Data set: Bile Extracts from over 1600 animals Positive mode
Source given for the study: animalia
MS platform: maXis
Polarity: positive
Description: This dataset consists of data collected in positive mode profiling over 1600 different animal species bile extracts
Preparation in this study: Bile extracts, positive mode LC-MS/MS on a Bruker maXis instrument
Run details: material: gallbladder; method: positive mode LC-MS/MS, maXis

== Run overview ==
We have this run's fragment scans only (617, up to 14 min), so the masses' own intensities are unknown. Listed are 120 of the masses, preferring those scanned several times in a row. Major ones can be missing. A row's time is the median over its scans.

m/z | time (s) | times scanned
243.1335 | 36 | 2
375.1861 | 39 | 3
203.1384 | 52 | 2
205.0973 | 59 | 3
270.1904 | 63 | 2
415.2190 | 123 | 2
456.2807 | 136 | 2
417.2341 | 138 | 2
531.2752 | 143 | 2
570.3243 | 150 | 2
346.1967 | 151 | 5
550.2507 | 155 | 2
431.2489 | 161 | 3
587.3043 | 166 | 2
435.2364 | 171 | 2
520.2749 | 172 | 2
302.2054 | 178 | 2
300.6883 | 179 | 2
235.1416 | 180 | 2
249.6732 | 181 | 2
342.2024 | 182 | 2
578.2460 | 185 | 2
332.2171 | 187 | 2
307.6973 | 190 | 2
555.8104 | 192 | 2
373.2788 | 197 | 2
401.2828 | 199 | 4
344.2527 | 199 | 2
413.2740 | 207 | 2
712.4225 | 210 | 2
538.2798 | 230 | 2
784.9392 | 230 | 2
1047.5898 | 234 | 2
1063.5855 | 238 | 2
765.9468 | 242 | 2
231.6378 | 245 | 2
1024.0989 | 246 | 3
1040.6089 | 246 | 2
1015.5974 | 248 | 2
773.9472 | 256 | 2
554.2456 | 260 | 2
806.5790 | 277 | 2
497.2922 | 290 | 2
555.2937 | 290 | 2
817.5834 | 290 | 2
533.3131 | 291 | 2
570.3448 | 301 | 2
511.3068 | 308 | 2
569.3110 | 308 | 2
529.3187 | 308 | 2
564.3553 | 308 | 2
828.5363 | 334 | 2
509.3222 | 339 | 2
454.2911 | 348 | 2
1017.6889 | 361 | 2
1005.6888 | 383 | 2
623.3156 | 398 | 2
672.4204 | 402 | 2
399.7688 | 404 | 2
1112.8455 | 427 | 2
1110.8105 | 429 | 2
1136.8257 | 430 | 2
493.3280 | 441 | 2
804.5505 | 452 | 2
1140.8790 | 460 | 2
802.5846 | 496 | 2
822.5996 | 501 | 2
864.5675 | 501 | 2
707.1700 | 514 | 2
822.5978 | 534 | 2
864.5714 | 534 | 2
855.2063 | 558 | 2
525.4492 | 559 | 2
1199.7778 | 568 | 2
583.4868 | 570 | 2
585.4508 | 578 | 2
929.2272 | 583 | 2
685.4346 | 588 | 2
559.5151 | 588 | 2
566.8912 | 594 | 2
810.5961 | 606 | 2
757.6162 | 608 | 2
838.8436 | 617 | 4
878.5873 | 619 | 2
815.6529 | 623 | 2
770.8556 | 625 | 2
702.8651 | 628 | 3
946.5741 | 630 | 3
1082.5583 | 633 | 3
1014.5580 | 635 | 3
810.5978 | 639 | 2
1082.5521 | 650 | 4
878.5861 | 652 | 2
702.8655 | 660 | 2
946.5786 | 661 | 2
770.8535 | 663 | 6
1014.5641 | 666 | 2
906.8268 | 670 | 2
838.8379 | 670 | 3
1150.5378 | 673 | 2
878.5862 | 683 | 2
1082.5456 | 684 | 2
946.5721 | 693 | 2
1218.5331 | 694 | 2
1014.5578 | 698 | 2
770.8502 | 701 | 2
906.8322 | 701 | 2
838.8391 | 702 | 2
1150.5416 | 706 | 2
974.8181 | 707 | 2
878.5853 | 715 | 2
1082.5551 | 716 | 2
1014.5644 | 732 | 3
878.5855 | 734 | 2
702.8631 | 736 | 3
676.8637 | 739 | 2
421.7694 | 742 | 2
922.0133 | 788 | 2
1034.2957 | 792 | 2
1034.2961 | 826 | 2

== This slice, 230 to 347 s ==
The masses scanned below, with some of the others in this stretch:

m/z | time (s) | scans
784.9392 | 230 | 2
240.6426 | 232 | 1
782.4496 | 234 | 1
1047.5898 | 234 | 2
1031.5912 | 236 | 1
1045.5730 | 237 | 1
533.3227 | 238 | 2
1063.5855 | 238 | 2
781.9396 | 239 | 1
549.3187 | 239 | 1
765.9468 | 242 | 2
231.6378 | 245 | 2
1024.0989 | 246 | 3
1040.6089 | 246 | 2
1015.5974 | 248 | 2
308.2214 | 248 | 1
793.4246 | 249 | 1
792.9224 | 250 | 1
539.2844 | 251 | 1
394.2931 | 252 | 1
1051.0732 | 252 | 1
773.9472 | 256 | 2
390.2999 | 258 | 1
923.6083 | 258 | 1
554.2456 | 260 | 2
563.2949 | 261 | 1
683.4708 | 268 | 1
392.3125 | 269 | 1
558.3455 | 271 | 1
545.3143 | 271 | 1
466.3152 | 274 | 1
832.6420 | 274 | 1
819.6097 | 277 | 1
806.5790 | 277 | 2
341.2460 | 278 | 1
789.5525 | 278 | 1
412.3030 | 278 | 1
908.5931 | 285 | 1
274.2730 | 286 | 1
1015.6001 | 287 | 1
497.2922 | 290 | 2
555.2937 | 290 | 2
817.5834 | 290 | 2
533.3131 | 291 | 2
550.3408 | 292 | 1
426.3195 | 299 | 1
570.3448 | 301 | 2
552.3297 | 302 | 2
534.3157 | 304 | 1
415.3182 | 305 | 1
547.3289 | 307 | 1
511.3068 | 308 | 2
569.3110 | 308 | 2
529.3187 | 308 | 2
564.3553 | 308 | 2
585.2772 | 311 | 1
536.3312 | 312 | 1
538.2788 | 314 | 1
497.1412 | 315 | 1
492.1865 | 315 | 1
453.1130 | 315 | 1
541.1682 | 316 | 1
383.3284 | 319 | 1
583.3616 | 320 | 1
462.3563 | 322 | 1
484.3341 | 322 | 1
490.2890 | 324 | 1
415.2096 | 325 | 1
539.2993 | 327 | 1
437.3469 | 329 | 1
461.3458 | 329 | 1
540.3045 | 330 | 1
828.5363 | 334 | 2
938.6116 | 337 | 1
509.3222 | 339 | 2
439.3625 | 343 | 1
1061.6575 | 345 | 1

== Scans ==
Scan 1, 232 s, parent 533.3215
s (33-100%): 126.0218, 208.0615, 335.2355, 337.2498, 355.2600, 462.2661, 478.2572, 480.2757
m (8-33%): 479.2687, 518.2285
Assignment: Ion formula probably C26H49N2O7S+.
Annotated peaks: 126.0218 C2H8NO3S+ | 208.0615 C10H10NO4+ | 355.2600 C19H35N2O4+ | 462.2661 C26H40NO4S+ | 479.2687 C26H41NO5S+• | 480.2757 C26H42NO5S+ loss of 2 H2O + NH3
Chance of each structure for C26H45NO7S [M+NH4]+: taurohyocholic acid, CC(CCC(=O)NCCS(=O)(=O)O)C1CCC2C3C(O)C(O)C4CC(O)CCC4(C)C3CCC12C, p=0.11 | CC(CCC(=O)NCCS(=O)(=O)O)C1CCC2C3(O)CCC4CC(O)CCC4(C)C3CC(O)C12C, p=0.03 | other, p=0.86

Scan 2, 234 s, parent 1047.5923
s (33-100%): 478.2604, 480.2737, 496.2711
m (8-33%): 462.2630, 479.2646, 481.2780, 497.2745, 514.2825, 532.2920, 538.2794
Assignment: Ion formula probably C56H91N2O12S2+. This ion alone may not settle the call.
Annotated peaks: 462.2630 C29H36NO4+

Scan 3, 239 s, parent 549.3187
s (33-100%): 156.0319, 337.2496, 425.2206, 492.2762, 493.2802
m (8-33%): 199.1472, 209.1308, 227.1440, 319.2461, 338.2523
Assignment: Ion formula probably C26H49N2O8S+.
Annotated peaks: 156.0319 C3H10NO4S+ | 199.1472 C15H19+ | 227.1440 C16H19O+ | 425.2206 C19H37O8S+ | 493.2802 C24H45O8S+ loss of C2H4N2
Chance of each structure for C26H45NO8S [M+NH4]+: CC(CCC(=O)NCCOS(=O)(=O)O)C1CCC2C3C(O)CC4CC(O)CCC4(C)C3CC(O)C12C, p=0.20 | CC(CC(O)C(=O)NCCS(=O)(=O)O)C1CC(O)C2C3C(O)CC4CC(O)CCC4(C)C3CCC12C, p=0.13 | CC(CC(O)C(=O)NCCS(=O)(=O)O)C1CCC2C3C(O)CC4CC(O)CCC4(C)C3CC(O)C12C, p=0.04 | other, p=0.63

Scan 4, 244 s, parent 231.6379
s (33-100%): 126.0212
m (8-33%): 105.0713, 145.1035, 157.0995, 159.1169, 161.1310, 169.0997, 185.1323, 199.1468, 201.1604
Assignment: No annotation.

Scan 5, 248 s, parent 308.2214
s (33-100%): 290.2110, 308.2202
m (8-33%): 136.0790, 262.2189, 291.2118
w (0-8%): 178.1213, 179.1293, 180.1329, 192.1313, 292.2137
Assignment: C18H30NO3+; most likely C18H29NO3 as [M+H]+. No structure assigned. This scan alone may not settle the call.
Annotated peaks: 290.2110 C18H28NO2+ loss of H2O | 308.2202 precursor

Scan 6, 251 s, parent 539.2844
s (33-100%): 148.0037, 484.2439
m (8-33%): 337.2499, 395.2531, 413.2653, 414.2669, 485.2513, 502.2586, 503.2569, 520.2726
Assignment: Likely Taurocholic acid, CC(CCC(=O)NCCS(=O)(=O)O)C1CCC2C3C(O)CC4CC(O)CCC4(C)C3CC(O)C12C or a close isomer (C26H45NO7S, [M+Na]+). What was isolated is the M+1 isotope of that ion.

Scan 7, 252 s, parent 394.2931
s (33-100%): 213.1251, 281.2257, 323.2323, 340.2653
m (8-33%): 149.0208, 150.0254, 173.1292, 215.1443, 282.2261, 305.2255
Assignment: No annotation.

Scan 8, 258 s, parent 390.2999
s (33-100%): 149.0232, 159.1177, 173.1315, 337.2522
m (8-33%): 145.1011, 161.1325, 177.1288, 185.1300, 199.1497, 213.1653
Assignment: Ion formula probably C24H40NO3+.
Annotated peaks: 145.1011 C11H13+ | 149.0232 C8H5O3+ | 159.1177 C12H15+ | 161.1325 C12H17+ | 173.1315 C13H17+ | 337.2522 C24H33O+ loss of 2 H2O + NH3

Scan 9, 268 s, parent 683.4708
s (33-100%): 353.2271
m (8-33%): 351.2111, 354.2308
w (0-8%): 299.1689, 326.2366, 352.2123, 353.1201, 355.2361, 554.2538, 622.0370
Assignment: Ion formula probably C36H68NaO10+.

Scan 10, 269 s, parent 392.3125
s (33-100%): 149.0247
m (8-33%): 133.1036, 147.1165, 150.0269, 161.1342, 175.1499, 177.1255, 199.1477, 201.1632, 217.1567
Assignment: Ion formula probably C24H42NO3+.

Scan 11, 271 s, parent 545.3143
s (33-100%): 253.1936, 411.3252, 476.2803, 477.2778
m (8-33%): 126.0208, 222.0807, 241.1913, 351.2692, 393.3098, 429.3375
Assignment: Ion formula probably C28H49O8S+. This scan alone may not settle the call.
Annotated peaks: 253.1936 C19H25+ | 429.3375 C25H49O3S+

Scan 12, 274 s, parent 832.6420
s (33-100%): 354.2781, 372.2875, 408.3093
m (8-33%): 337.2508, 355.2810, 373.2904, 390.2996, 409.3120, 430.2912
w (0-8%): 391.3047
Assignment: Ion formula probably C48H86N3O8+. This ion alone may not settle the call.
Annotated peaks: 354.2781 C24H36NO+ | 390.2996 C24H40NO3+ | 430.2912 C21H40N3O6+

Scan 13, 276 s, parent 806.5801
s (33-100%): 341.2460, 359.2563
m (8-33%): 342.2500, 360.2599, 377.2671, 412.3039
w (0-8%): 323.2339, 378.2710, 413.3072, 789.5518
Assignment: [2M+NH4]+ of C23H38O5; a weak lead is Norcholic acid, CC(CC(=O)O)C1CCC2C3C(O)CC4CC(O)CCC4(C)C3CC(O)C12C or something close to it. This ion alone may not settle the call.
Annotated peaks: 341.2460 C23H33O2+ | 359.2563 C23H35O3+ | 377.2671 C23H37O4+ | 412.3039 C23H42NO5+ | 789.5518 C46H77O10+ loss of NH3

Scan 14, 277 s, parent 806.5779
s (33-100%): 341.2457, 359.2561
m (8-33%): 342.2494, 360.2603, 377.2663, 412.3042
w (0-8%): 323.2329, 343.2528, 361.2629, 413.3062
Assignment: [2M+NH4]+ of C23H38O5; a weak lead is Norcholic acid, CC(CC(=O)O)C1CCC2C3C(O)CC4CC(O)CCC4(C)C3CC(O)C12C or something close to it. This ion alone may not settle the call.
Annotated peaks: 341.2457 C23H33O2+ | 359.2561 C23H35O3+ | 377.2663 C23H37O4+ | 412.3042 C23H42NO5+

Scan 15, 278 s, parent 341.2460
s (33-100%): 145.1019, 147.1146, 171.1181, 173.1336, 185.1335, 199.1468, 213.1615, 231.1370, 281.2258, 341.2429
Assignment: Losses from the precursor: C2H4O2 to 281.2258. Fragments with one fitting formula: 173.1336 C13H17+, 145.1019 C11H13+.

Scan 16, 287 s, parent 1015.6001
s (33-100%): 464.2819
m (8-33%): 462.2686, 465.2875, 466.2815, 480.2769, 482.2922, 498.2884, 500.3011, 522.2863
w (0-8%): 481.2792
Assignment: Ion formula probably C54H88NaO16+. This ion alone may not settle the call. Much of the strong signal is not assigned to this ion.

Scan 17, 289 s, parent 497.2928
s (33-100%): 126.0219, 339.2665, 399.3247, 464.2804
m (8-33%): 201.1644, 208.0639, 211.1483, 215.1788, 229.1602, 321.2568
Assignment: C27H45O6S+; most likely C27H48O8S as [M+H-2H2O]+. No structure assigned. Likely class: Steroids and steroid derivatives. This scan alone may not settle the call.
Annotated peaks: 201.1644 C15H21+ | 211.1483 C16H19+ | 215.1788 C16H23+ | 321.2568 C24H33+ | 339.2665 C24H35O+ | 399.3247 C27H43O2+ loss of H2O4S
Chance of each structure for C27H48O8S [M+H-2H2O]+: CC(COS(=O)(=O)O)C(O)CCC(C)C1CCC2C3C(O)CC4CC(O)CCC4(C)C3CC(O)C12C, p=0.04 | CC(CO)C(CCC(C)C1CCC2C3C(O)CC4CC(O)CCC4(C)C3CC(O)C12C)OS(=O)(=O)O (in silico), p=0.04 | 5b-Cyprinol sulfate, CC(CCCC(CO)COS(=O)(=O)O)C1CCC2C3C(O)CC4CC(O)CCC4(C)C3CC(O)C12C, p=0.03 | other, p=0.89

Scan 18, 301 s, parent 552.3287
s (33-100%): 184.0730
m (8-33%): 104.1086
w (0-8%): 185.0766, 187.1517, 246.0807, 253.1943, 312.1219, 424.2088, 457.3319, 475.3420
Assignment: Ion formula probably C26H51NO9P+.
Annotated peaks: 184.0730 C5H15NO4P+ | 312.1219 C11H23NO7P+ | 424.2088 C18H35NO8P+

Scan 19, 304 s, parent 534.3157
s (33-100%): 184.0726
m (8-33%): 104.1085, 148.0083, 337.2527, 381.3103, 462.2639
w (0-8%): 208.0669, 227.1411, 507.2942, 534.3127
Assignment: A weak lead: PC 18:2, C26H48NO8P, [M+H]+.
Annotated peaks: 184.0726 C5H15NO4P+ | 337.2527 C24H33O+ | 381.3103 C20H46O4P+ | 462.2639 C22H41NO7P+ loss of C4H8O | 534.3127 precursor

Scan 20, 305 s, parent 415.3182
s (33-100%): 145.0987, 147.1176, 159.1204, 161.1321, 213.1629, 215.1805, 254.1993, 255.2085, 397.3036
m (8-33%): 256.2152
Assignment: Composition C27H43O3+; not identified further. This scan alone may not settle the call.

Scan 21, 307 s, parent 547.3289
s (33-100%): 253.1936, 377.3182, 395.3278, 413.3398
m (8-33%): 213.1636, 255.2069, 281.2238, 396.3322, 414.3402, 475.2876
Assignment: C28H51O8S+; most likely C28H50O8S as [M+H]+. No structure assigned. Much of the strong signal is not assigned to this ion.

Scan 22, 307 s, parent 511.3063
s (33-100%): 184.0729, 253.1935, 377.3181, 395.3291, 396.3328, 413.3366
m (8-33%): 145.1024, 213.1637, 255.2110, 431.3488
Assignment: Elutes with scan 21, and the two masses fit one molecule, C28H50O8S, as [M+H]+ there and [M+H-2H2O]+ here. Without that clue: Losses from the precursor: SO3 to 431.3488.

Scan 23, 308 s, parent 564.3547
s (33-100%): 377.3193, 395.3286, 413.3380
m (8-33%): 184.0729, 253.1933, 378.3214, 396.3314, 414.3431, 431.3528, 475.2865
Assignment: Appears at about the same time as scan 21, and together they fit one molecule, C28H50O8S, as [M+H]+ there and [M+NH4]+ here. That would make the ion C28H54NO8S+.

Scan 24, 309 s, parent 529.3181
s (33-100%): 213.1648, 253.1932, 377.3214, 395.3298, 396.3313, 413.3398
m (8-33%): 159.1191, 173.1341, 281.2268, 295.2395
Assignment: Comes out with scan 21, and the two masses fit one molecule, C28H50O8S, as [M+H]+ there and [M+H-H2O]+ here. That would make the ion C28H49O7S+.

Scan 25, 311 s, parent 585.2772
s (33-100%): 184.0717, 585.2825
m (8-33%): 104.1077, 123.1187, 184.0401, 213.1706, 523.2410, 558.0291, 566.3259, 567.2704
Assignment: Losses from the precursor: H2O to 567.2704. Fragments with one fitting formula: 104.1077 C5H14NO+. Commonly read as 104.1077 (choline), though other structures fit. Tentative formulas, best first: C29H42N2NaO9+, score 0.19.

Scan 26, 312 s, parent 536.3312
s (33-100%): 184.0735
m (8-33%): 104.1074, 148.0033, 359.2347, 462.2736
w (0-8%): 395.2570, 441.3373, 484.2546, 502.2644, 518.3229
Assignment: A weak lead: PC 18:1, C26H50NO8P, [M+H]+.
Annotated peaks: 104.1074 C5H14NO+ | 184.0735 C5H15NO4P+ | 359.2347 C19H36O4P+ | 395.2570 C19H40O6P+ | 518.3229 C26H49NO7P+ loss of H2O

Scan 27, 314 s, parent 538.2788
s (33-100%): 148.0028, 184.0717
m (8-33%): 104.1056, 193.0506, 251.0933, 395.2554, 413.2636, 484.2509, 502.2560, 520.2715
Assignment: Losses from the precursor: H2O to 520.2715, 3 H2O to 484.2509. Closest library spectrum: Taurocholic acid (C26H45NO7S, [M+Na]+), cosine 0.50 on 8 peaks; too weak to name it.

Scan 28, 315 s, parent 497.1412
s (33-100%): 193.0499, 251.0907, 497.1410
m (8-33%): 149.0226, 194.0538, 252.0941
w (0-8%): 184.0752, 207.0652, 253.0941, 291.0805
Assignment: Ion formula probably C24H26NaO10+.
Annotated peaks: 149.0226 C8H5O3+ | 193.0499 C10H9O4+ | 497.1410 precursor
Chance of each structure for C24H26O10 [M+Na]+: CC(O)COC(=O)c1ccc(C(=O)OCCOC(=O)c2ccc(C(=O)OCC(C)O)cc2)cc1, p=0.10 | O=C(OCCCO)c1ccc(C(=O)OCCOC(=O)c2ccc(C(=O)OCCCO)cc2)cc1 (in silico), p=0.04 | O=C(OCCCO)c1ccccc1C(=O)OCCOC(=O)c1ccccc1C(=O)OCCCO (in silico), p=0.03 | other, p=0.83

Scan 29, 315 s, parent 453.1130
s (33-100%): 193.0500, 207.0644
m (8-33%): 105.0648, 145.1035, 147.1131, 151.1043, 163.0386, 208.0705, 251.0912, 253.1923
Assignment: Ion formula probably C22H22NaO9+.
Annotated peaks: 163.0386 C9H7O3+ | 193.0500 C10H9O4+ | 207.0644 C11H11O4+ | 251.0912 C13H15O5+

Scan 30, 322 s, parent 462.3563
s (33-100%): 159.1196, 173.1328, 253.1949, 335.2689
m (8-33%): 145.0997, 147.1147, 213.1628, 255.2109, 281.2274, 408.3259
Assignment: Composition C28H48NO4+; not identified further.

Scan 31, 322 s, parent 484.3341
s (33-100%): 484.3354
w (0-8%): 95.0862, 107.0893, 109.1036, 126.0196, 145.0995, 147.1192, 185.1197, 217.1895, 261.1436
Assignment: Ion formula probably C28H47NNaO4+. This ion alone may not settle the call.

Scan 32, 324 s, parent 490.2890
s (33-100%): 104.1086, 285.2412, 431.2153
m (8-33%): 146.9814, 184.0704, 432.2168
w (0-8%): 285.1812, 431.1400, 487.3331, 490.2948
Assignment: A weak lead: LPC 14:0, C22H46NO7P, [M+Na]+.
Annotated peaks: 146.9814 C2H5NaO4P+ | 285.1812 C12H30O5P+ | 285.2412 C17H33O3+ | 431.2153 C19H37NaO7P+ loss of C3H9N | 490.2948 precursor

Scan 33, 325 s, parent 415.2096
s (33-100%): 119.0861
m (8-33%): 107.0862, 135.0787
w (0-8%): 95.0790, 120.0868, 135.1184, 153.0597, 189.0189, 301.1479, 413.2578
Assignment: C24H31O6+; most likely C24H30O6 as [M+H]+. No structure assigned.
Annotated peaks: 107.0862 C8H11+ | 119.0861 C9H11+

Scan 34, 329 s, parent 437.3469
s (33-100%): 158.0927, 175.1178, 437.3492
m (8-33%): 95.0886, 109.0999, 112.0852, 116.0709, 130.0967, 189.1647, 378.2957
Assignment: C24H45N4O3+; most likely C24H44N4O3 as [M+H]+. No structure assigned.
Annotated peaks: 109.0999 C8H13+ | 116.0709 C5H10NO2+ | 130.0967 C5H12N3O+ | 158.0927 C6H12N3O2+ | 175.1178 C6H15N4O2+ | 189.1647 C14H21+ | 378.2957 C21H38N4O2+• | 437.3492 precursor

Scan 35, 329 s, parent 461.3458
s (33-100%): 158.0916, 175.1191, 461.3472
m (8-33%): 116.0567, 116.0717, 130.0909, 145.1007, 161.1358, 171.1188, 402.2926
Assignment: A weak lead: FA 20:4 amide of arginine, C26H44N4O3, [M+H]+.
Annotated peaks: 116.0717 C5H10NO2+ | 145.1007 C11H13+ | 158.0916 C6H12N3O2+ | 175.1191 C6H15N4O2+ | 461.3472 precursor

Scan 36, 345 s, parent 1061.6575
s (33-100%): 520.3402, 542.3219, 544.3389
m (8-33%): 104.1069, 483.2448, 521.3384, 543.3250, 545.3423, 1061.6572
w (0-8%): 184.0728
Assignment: Ion formula probably C52H100N2NaO14P2+. This scan alone may not settle the call. Much of the strong signal is not assigned to this ion.

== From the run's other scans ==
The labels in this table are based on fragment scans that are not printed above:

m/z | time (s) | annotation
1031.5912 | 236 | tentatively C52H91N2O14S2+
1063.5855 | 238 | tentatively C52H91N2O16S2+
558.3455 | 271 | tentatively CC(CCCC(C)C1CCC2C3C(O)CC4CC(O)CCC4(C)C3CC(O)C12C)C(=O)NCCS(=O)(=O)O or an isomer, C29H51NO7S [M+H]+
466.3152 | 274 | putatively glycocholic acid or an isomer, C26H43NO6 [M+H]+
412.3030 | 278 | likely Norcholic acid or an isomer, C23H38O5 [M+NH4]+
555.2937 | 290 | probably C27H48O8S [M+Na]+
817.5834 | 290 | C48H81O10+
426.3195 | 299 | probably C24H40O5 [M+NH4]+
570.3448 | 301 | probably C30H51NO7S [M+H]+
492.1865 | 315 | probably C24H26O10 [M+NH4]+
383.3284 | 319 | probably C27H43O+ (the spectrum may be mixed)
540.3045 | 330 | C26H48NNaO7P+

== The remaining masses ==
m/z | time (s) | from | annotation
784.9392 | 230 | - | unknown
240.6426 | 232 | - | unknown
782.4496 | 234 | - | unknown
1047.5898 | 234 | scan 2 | tentatively C56H91N2O12S2+
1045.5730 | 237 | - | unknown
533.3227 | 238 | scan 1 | tentatively C26H49N2O7S+
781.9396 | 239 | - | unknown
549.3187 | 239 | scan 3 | tentatively C26H49N2O8S+
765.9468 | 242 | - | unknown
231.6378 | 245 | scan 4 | unknown
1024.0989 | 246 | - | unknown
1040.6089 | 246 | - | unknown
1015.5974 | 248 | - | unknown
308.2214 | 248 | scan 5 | probably C18H29NO3 [M+H]+
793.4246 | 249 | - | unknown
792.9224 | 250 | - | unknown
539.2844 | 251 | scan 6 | perhaps an isotope peak of C26H45NNaO7S+
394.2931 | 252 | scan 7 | unknown
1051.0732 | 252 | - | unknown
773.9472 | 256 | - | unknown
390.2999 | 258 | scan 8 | tentatively C24H40NO3+
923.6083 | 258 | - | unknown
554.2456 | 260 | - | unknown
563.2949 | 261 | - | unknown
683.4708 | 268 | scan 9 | tentatively C36H68NaO10+
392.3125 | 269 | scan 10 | tentatively C24H42NO3+
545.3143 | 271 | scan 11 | tentatively C28H49O8S+
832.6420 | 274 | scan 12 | tentatively C48H86N3O8+
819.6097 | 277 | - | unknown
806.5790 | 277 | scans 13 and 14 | tentatively Norcholic acid or an isomer, C23H38O5 [2M+NH4]+
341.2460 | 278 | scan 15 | unknown
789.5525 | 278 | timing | probably [2M+H]+ of the molecule that gives 806.5790 (tentatively Norcholic acid or an isomer)
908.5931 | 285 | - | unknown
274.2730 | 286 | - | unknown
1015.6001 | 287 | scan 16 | tentatively C54H88NaO16+ (the spectrum may be mixed)
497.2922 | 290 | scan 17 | probably C27H48O8S [M+H-2H2O]+
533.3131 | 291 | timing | probably [M+H]+ of the molecule that gives 555.2937 (C27H48O8S)
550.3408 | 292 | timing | probably [M+NH4]+ of the molecule that gives 555.2937 (C27H48O8S)
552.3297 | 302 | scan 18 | tentatively C26H51NO9P+
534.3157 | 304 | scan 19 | tentatively PC 18:2, C26H48NO8P [M+H]+
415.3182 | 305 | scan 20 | probably C27H43O3+
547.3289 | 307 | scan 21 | probably C28H50O8S [M+H]+ (the spectrum may be mixed)
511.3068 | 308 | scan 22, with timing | probably [M+H-2H2O]+ of the molecule that gives 547.3289 (C28H50O8S)
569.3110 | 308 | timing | probably [M+Na]+ of the molecule that gives 547.3289 (C28H50O8S)
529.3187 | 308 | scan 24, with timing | probably [M+H-H2O]+ of the molecule that gives 547.3289 (C28H50O8S)
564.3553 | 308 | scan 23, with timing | probably [M+NH4]+ of the molecule that gives 547.3289 (C28H50O8S)
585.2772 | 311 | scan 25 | unknown
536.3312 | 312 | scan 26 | tentatively PC 18:1, C26H50NO8P [M+H]+
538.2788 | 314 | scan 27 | unknown
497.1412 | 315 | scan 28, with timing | probably [M+Na]+ of the molecule that gives 492.1865 (C24H26O10)
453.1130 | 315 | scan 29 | tentatively C22H22NaO9+
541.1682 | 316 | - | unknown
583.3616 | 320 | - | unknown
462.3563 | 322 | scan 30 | probably C28H48NO4+
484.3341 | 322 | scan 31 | tentatively C28H47NNaO4+
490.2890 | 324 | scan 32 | tentatively LPC 14:0, C22H46NO7P [M+Na]+
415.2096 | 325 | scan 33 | probably C24H30O6 [M+H]+
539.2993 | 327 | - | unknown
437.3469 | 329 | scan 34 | probably C24H44N4O3 [M+H]+
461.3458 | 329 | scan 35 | tentatively FA 20:4 amide of arginine, C26H44N4O3 [M+H]+
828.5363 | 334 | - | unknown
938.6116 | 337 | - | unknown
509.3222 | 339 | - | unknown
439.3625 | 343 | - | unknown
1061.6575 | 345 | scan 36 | tentatively C52H100N2NaO14P2+ (the spectrum may be mixed)

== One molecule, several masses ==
- At 277 s, 2 masses probably come from one molecule, tentatively Norcholic acid or an isomer (C23H38O5): 806.5790 [2M+NH4]+ and 789.5525 [2M+H]+.
- At 290 s, 3 masses probably come from one molecule, C27H48O8S: 555.2937 [M+Na]+, 533.3131 [M+H]+ and 550.3408 [M+NH4]+.
- At 307 s, 5 masses probably come from one molecule, C28H50O8S: 547.3289 [M+H]+, 569.3110 [M+Na]+, 564.3553 [M+NH4]+, 529.3187 [M+H-H2O]+ and 511.3068 [M+H-2H2O]+.
- At 315 s, 2 masses probably come from one molecule, C24H26O10: 492.1865 [M+NH4]+ and 497.1412 [M+Na]+.